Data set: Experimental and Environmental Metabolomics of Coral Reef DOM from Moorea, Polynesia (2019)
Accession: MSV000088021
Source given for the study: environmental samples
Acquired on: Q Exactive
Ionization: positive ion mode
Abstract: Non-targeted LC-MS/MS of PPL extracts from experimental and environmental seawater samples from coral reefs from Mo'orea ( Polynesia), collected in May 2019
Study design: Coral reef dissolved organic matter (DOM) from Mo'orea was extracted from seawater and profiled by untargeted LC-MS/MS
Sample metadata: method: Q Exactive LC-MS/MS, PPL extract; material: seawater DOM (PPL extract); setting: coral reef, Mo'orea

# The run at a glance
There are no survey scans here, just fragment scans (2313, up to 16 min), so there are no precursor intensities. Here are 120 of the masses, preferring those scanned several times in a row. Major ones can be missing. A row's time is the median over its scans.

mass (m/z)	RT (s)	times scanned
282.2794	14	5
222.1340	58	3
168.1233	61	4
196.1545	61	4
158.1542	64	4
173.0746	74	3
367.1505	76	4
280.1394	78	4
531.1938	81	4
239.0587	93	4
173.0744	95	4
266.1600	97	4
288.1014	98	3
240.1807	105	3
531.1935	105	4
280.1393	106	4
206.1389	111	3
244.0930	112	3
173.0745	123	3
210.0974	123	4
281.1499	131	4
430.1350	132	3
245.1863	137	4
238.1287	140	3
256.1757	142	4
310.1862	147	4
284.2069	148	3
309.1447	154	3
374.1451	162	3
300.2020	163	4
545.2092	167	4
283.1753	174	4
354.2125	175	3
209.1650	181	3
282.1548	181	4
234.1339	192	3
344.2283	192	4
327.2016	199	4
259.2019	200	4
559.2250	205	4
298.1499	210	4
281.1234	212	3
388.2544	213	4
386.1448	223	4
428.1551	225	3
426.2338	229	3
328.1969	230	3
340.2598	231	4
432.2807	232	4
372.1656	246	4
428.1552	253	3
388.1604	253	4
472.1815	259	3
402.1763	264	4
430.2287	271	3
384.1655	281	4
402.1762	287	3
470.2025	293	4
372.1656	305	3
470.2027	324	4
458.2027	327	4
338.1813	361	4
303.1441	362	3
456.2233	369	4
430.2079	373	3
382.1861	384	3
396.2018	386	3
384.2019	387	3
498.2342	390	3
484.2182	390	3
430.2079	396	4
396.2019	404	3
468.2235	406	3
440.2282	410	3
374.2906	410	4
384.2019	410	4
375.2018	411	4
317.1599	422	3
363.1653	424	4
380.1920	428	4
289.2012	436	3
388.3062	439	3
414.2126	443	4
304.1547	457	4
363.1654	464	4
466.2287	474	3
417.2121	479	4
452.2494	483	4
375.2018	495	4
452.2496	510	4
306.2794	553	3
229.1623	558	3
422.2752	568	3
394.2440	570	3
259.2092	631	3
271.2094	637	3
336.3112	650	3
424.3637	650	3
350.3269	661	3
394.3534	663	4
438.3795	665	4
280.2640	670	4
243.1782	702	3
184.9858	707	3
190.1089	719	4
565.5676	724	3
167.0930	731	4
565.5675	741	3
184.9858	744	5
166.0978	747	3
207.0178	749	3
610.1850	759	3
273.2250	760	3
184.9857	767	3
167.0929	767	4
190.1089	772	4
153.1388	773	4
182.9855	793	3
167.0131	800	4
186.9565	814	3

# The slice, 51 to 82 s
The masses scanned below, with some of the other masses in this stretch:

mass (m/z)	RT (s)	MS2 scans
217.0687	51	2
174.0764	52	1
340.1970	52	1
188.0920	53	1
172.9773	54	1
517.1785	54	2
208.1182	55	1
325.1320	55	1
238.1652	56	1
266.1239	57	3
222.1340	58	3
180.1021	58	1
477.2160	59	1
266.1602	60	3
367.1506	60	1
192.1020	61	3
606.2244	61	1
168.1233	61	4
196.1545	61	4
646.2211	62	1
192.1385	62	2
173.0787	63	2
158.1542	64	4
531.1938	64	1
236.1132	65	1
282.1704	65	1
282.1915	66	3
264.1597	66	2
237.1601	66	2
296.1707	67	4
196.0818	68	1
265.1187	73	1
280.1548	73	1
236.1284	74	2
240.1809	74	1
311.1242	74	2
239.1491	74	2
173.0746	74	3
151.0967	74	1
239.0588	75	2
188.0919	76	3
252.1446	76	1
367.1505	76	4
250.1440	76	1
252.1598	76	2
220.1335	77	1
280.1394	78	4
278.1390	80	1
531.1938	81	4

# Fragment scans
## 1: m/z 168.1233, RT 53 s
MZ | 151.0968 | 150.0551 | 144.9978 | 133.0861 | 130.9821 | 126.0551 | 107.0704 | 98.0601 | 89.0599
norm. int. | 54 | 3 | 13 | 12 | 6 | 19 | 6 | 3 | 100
Mass differences fit NH3 to 151.0968, H2O + NH3 to 133.0861. [M+NH4]+ of C6H14O4, probably Triethylene glycol, OCCOCCOCCO. Confidence 0.77. Class: Organooxygen compounds. A better scan would help confirm this.
Chance of each structure for C6H14O4 [M+NH4]+:
Triethylene glycol, OCCOCCOCCO (0.77)
not listed (0.23)

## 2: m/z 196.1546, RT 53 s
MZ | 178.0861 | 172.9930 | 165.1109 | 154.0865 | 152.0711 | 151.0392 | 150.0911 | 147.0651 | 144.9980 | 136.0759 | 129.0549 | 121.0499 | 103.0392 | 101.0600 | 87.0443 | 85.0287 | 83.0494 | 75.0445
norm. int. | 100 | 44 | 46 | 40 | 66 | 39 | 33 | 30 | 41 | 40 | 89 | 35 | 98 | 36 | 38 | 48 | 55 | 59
Tentative composition C8H22NO4+. A better scan would help confirm this.

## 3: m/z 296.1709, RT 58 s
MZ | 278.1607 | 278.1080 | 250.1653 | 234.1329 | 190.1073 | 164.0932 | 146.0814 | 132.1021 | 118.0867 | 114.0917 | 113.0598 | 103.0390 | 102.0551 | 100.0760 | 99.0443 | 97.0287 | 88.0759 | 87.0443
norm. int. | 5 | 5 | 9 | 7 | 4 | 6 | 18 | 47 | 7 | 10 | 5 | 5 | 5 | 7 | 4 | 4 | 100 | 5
Ion C12H26NO7+, likely [M+H]+ of C12H25NO7; structure open. Confidence 0.85.

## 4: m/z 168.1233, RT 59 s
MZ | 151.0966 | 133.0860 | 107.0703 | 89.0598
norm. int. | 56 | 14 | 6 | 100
Mass differences fit NH3 to 151.0966, H2O + NH3 to 133.0860. [M+NH4]+ of C6H14O4, probably Triethylene glycol, OCCOCCOCCO. Confidence 0.81.
Chance of each structure for C6H14O4 [M+NH4]+:
Triethylene glycol, OCCOCCOCCO (0.81)
not listed (0.19)

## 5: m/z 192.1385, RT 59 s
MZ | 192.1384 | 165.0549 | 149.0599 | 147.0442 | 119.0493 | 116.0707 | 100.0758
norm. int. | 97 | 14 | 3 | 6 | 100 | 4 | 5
The ion is C12H18NO+. Confidence 1.00. Class: Benzene and substituted derivatives.

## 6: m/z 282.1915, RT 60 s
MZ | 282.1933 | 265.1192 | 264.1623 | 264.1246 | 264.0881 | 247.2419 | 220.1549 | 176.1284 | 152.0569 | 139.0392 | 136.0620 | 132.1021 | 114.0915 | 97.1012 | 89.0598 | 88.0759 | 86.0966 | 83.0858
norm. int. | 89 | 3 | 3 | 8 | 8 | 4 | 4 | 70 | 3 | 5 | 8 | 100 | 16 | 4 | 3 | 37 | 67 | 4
By mass alone: 132.1021 C6H14NO2+, 88.0759 C4H10NO+, 86.0966 C5H12N+. Candidate ion formulas, none certain: C12H28NO6+, score 0.74.

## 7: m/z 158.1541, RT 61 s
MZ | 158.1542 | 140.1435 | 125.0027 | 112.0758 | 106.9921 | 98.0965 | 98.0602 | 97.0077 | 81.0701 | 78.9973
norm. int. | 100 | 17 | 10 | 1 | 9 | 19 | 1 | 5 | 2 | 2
Ion C9H20NO+, likely [M+H]+ of C9H19NO; structure open. Confidence 0.97.

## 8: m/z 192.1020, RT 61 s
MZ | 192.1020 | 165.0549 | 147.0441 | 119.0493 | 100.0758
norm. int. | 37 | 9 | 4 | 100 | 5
The ion is C11H14NO2+. Confidence 1.00.

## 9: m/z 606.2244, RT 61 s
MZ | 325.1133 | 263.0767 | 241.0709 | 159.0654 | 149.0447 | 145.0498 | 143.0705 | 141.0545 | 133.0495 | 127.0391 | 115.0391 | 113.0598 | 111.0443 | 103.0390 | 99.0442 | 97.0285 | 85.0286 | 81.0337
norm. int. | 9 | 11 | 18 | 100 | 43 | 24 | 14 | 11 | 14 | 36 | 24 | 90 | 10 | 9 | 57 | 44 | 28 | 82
Ion C22H40NO18+, likely [M+NH4]+ of C22H36O18; structure open. Confidence 0.87.

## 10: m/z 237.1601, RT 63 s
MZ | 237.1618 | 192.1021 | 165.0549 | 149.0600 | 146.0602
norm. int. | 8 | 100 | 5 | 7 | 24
Mass differences fit C2H7N to 192.1021. Tentative composition C13H21N2O2+. Confidence 0.85.
Chance of each structure for C13H20N2O2 [M+H]+:
3,5-bis[(dimethylamino)methyl]-4-hydroxybenzaldehyde, CN(C)Cc1cc(C=O)cc(CN(C)C)c1O (0.17)
3,5-bis[(dimethylamino)methyl]-2-hydroxybenzaldehyde, CN(C)Cc1cc(C=O)c(O)c(CN(C)C)c1 (0.03)
not listed (0.80)

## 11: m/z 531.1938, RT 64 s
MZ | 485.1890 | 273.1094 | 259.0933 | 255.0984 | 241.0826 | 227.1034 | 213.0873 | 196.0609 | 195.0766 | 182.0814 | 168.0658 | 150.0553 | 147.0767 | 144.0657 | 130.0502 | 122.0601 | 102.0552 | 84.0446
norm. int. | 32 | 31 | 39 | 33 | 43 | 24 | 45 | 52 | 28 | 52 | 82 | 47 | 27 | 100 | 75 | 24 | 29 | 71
Ion C21H31N4O12+, likely [M+H]+ of C21H30N4O12; structure open. Confidence 0.91. Class: Carboxylic acids and derivatives.

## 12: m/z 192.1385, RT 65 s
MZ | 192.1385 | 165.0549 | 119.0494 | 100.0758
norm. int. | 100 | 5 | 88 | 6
The ion is C12H18NO+. Confidence 1.00. Class: Benzene and substituted derivatives.

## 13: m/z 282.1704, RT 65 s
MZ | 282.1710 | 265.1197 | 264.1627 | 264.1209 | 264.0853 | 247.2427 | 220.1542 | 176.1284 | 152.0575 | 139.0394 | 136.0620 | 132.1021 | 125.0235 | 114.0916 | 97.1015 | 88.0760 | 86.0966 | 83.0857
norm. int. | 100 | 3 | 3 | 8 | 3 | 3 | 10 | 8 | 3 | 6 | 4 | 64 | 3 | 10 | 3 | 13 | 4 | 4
The ion is C15H24NO4+. Confidence 0.99.

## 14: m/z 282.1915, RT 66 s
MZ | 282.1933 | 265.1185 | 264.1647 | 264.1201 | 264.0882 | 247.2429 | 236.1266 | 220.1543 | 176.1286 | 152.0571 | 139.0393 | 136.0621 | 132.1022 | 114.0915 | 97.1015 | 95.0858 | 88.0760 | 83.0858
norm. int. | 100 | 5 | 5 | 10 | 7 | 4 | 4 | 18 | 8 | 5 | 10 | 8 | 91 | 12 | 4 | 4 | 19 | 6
By mass alone: 136.0621 C5H6N5+, 132.1022 C6H14NO2+, 88.0760 C4H10NO+. Candidate ion formulas, none certain: C12H28NO6+, score 0.40.

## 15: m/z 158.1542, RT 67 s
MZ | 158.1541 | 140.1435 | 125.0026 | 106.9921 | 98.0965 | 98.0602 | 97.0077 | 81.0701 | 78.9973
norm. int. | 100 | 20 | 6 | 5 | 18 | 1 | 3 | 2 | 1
Ion C9H20NO+, likely [M+H]+ of C9H19NO; structure open. Confidence 0.97.

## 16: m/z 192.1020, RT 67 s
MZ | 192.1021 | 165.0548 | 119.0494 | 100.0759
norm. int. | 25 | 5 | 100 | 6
The ion is C11H14NO2+. Confidence 1.00.

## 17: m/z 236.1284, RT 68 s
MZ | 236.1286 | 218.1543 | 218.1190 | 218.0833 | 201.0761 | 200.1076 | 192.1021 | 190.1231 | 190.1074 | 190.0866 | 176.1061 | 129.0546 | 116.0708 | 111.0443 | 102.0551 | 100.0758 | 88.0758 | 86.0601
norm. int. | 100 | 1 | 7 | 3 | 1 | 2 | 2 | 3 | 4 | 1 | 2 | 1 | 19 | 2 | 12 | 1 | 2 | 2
The ion is C13H18NO3+. Confidence 0.99.

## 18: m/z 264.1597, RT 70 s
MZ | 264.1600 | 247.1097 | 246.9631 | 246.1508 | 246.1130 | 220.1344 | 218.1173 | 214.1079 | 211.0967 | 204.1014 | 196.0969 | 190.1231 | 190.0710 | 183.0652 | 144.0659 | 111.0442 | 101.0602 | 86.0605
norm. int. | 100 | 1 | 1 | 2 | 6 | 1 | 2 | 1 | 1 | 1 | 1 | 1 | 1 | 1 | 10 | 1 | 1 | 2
Mass differences fit C2H6O to 218.1173, C5H8 to 196.0969. Tentative composition C15H22NO3+. Confidence 0.65.

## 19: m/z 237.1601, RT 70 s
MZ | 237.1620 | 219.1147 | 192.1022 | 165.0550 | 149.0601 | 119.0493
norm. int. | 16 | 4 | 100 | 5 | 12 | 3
Ion C13H21N2O2+, likely [M+H]+ of C13H20N2O2; structure open. Confidence 0.73.

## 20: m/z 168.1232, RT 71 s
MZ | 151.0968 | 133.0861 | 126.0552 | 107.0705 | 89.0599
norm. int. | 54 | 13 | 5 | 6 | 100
Mass differences fit NH3 to 151.0968, H2O + NH3 to 133.0861. [M+NH4]+ of C6H14O4, probably Triethylene glycol, OCCOCCOCCO. Confidence 0.81. Class: Organooxygen compounds.
Chance of each structure for C6H14O4 [M+NH4]+:
Triethylene glycol, OCCOCCOCCO (0.81)
not listed (0.19)

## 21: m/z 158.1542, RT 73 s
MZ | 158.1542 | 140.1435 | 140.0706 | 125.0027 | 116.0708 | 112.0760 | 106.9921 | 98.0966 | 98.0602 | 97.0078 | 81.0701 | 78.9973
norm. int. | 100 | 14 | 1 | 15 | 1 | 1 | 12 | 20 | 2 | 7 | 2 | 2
Ion C9H20NO+, likely [M+H]+ of C9H19NO; structure open. Confidence 0.96.

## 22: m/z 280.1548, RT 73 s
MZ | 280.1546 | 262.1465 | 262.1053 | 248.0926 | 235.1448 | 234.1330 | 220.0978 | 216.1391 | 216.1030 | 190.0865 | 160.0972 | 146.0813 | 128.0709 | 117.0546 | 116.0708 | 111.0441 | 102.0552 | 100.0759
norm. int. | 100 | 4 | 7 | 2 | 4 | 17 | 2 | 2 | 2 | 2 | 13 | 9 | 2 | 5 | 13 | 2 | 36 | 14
The ion is C15H22NO4+. Confidence 0.97.

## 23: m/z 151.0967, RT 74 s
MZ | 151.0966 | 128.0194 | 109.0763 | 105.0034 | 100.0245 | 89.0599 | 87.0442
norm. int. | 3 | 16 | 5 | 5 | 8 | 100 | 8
[M+H]+ of C6H14O4, probably Triethylene glycol, OCCOCCOCCO. Confidence 0.80. Class: Organooxygen compounds.
Chance of each structure for C6H14O4 [M+H]+:
Triethylene glycol, OCCOCCOCCO (0.80)
not listed (0.20)

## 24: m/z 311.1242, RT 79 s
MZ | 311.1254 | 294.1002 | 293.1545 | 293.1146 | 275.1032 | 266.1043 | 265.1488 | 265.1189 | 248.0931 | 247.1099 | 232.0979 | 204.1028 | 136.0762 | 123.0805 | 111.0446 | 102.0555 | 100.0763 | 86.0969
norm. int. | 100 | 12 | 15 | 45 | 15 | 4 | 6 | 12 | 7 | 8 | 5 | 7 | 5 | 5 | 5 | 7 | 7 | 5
Mass differences fit H2O to 293.1146, 2 H2O to 275.1032, CH2O2 to 265.1189. The ion is C14H19N2O6+.

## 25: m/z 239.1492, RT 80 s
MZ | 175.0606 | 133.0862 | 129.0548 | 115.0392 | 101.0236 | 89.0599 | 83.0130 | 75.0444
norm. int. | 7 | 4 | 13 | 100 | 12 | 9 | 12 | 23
Ion C10H23O6+, likely [M+H]+ of C10H22O6; structure open. Confidence 0.97. Class: Organooxygen compounds.

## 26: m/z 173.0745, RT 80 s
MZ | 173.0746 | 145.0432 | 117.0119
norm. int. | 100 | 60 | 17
The ion is C7H13N2OS+. Confidence 1.00.

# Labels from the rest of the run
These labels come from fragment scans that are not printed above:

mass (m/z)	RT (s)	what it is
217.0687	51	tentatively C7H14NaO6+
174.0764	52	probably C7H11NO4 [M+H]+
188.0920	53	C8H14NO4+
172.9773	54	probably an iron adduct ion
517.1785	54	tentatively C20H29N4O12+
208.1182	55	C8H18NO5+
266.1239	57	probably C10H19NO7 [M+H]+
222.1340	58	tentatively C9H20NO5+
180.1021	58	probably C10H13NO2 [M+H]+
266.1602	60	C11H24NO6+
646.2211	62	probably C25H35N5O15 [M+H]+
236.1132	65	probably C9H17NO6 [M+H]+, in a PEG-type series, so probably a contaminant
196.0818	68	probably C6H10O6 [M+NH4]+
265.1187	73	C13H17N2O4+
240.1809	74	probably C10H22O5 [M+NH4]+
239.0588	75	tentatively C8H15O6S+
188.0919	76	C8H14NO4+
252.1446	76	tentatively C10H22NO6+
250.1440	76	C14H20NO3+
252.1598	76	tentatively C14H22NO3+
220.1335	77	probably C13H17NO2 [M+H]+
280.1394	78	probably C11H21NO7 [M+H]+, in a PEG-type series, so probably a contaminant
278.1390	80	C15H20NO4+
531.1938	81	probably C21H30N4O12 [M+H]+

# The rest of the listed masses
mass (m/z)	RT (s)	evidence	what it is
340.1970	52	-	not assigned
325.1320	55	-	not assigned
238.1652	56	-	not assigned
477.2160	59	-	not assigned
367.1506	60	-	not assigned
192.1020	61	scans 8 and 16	C11H14NO2+
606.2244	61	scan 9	probably C22H36O18 [M+NH4]+
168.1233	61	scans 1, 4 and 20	likely Triethylene glycol, C6H14O4 [M+NH4]+, usually a lab contaminant
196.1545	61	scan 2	tentatively C8H22NO4+
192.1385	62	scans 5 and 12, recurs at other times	C12H18NO+ (perhaps background, or a peak's tail)
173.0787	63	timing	probably [M+Na]+ of the molecule that gives 168.1233 (likely Triethylene glycol), usually a lab contaminant
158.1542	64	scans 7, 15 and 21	probably C9H19NO [M+H]+
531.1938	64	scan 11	probably C21H30N4O12 [M+H]+
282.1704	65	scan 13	C15H24NO4+
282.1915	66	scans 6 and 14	not assigned
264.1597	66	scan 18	tentatively C15H22NO3+
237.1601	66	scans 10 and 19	probably C13H20N2O2 [M+H]+
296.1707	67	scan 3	probably C12H25NO7 [M+H]+
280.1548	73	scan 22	C15H22NO4+
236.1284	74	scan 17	C13H18NO3+
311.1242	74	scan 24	probably C14H19N2O6+
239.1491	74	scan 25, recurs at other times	probably C10H22O6 [M+H]+ (perhaps background, or a peak's tail)
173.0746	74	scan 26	C7H13N2OS+
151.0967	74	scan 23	likely Triethylene glycol, C6H14O4 [M+H]+, usually a lab contaminant
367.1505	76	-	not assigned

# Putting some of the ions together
- At 61 s, 2 masses probably come from one molecule, likely Triethylene glycol (C6H14O4), usually a lab contaminant: 168.1233 [M+NH4]+ and 173.0787 [M+Na]+.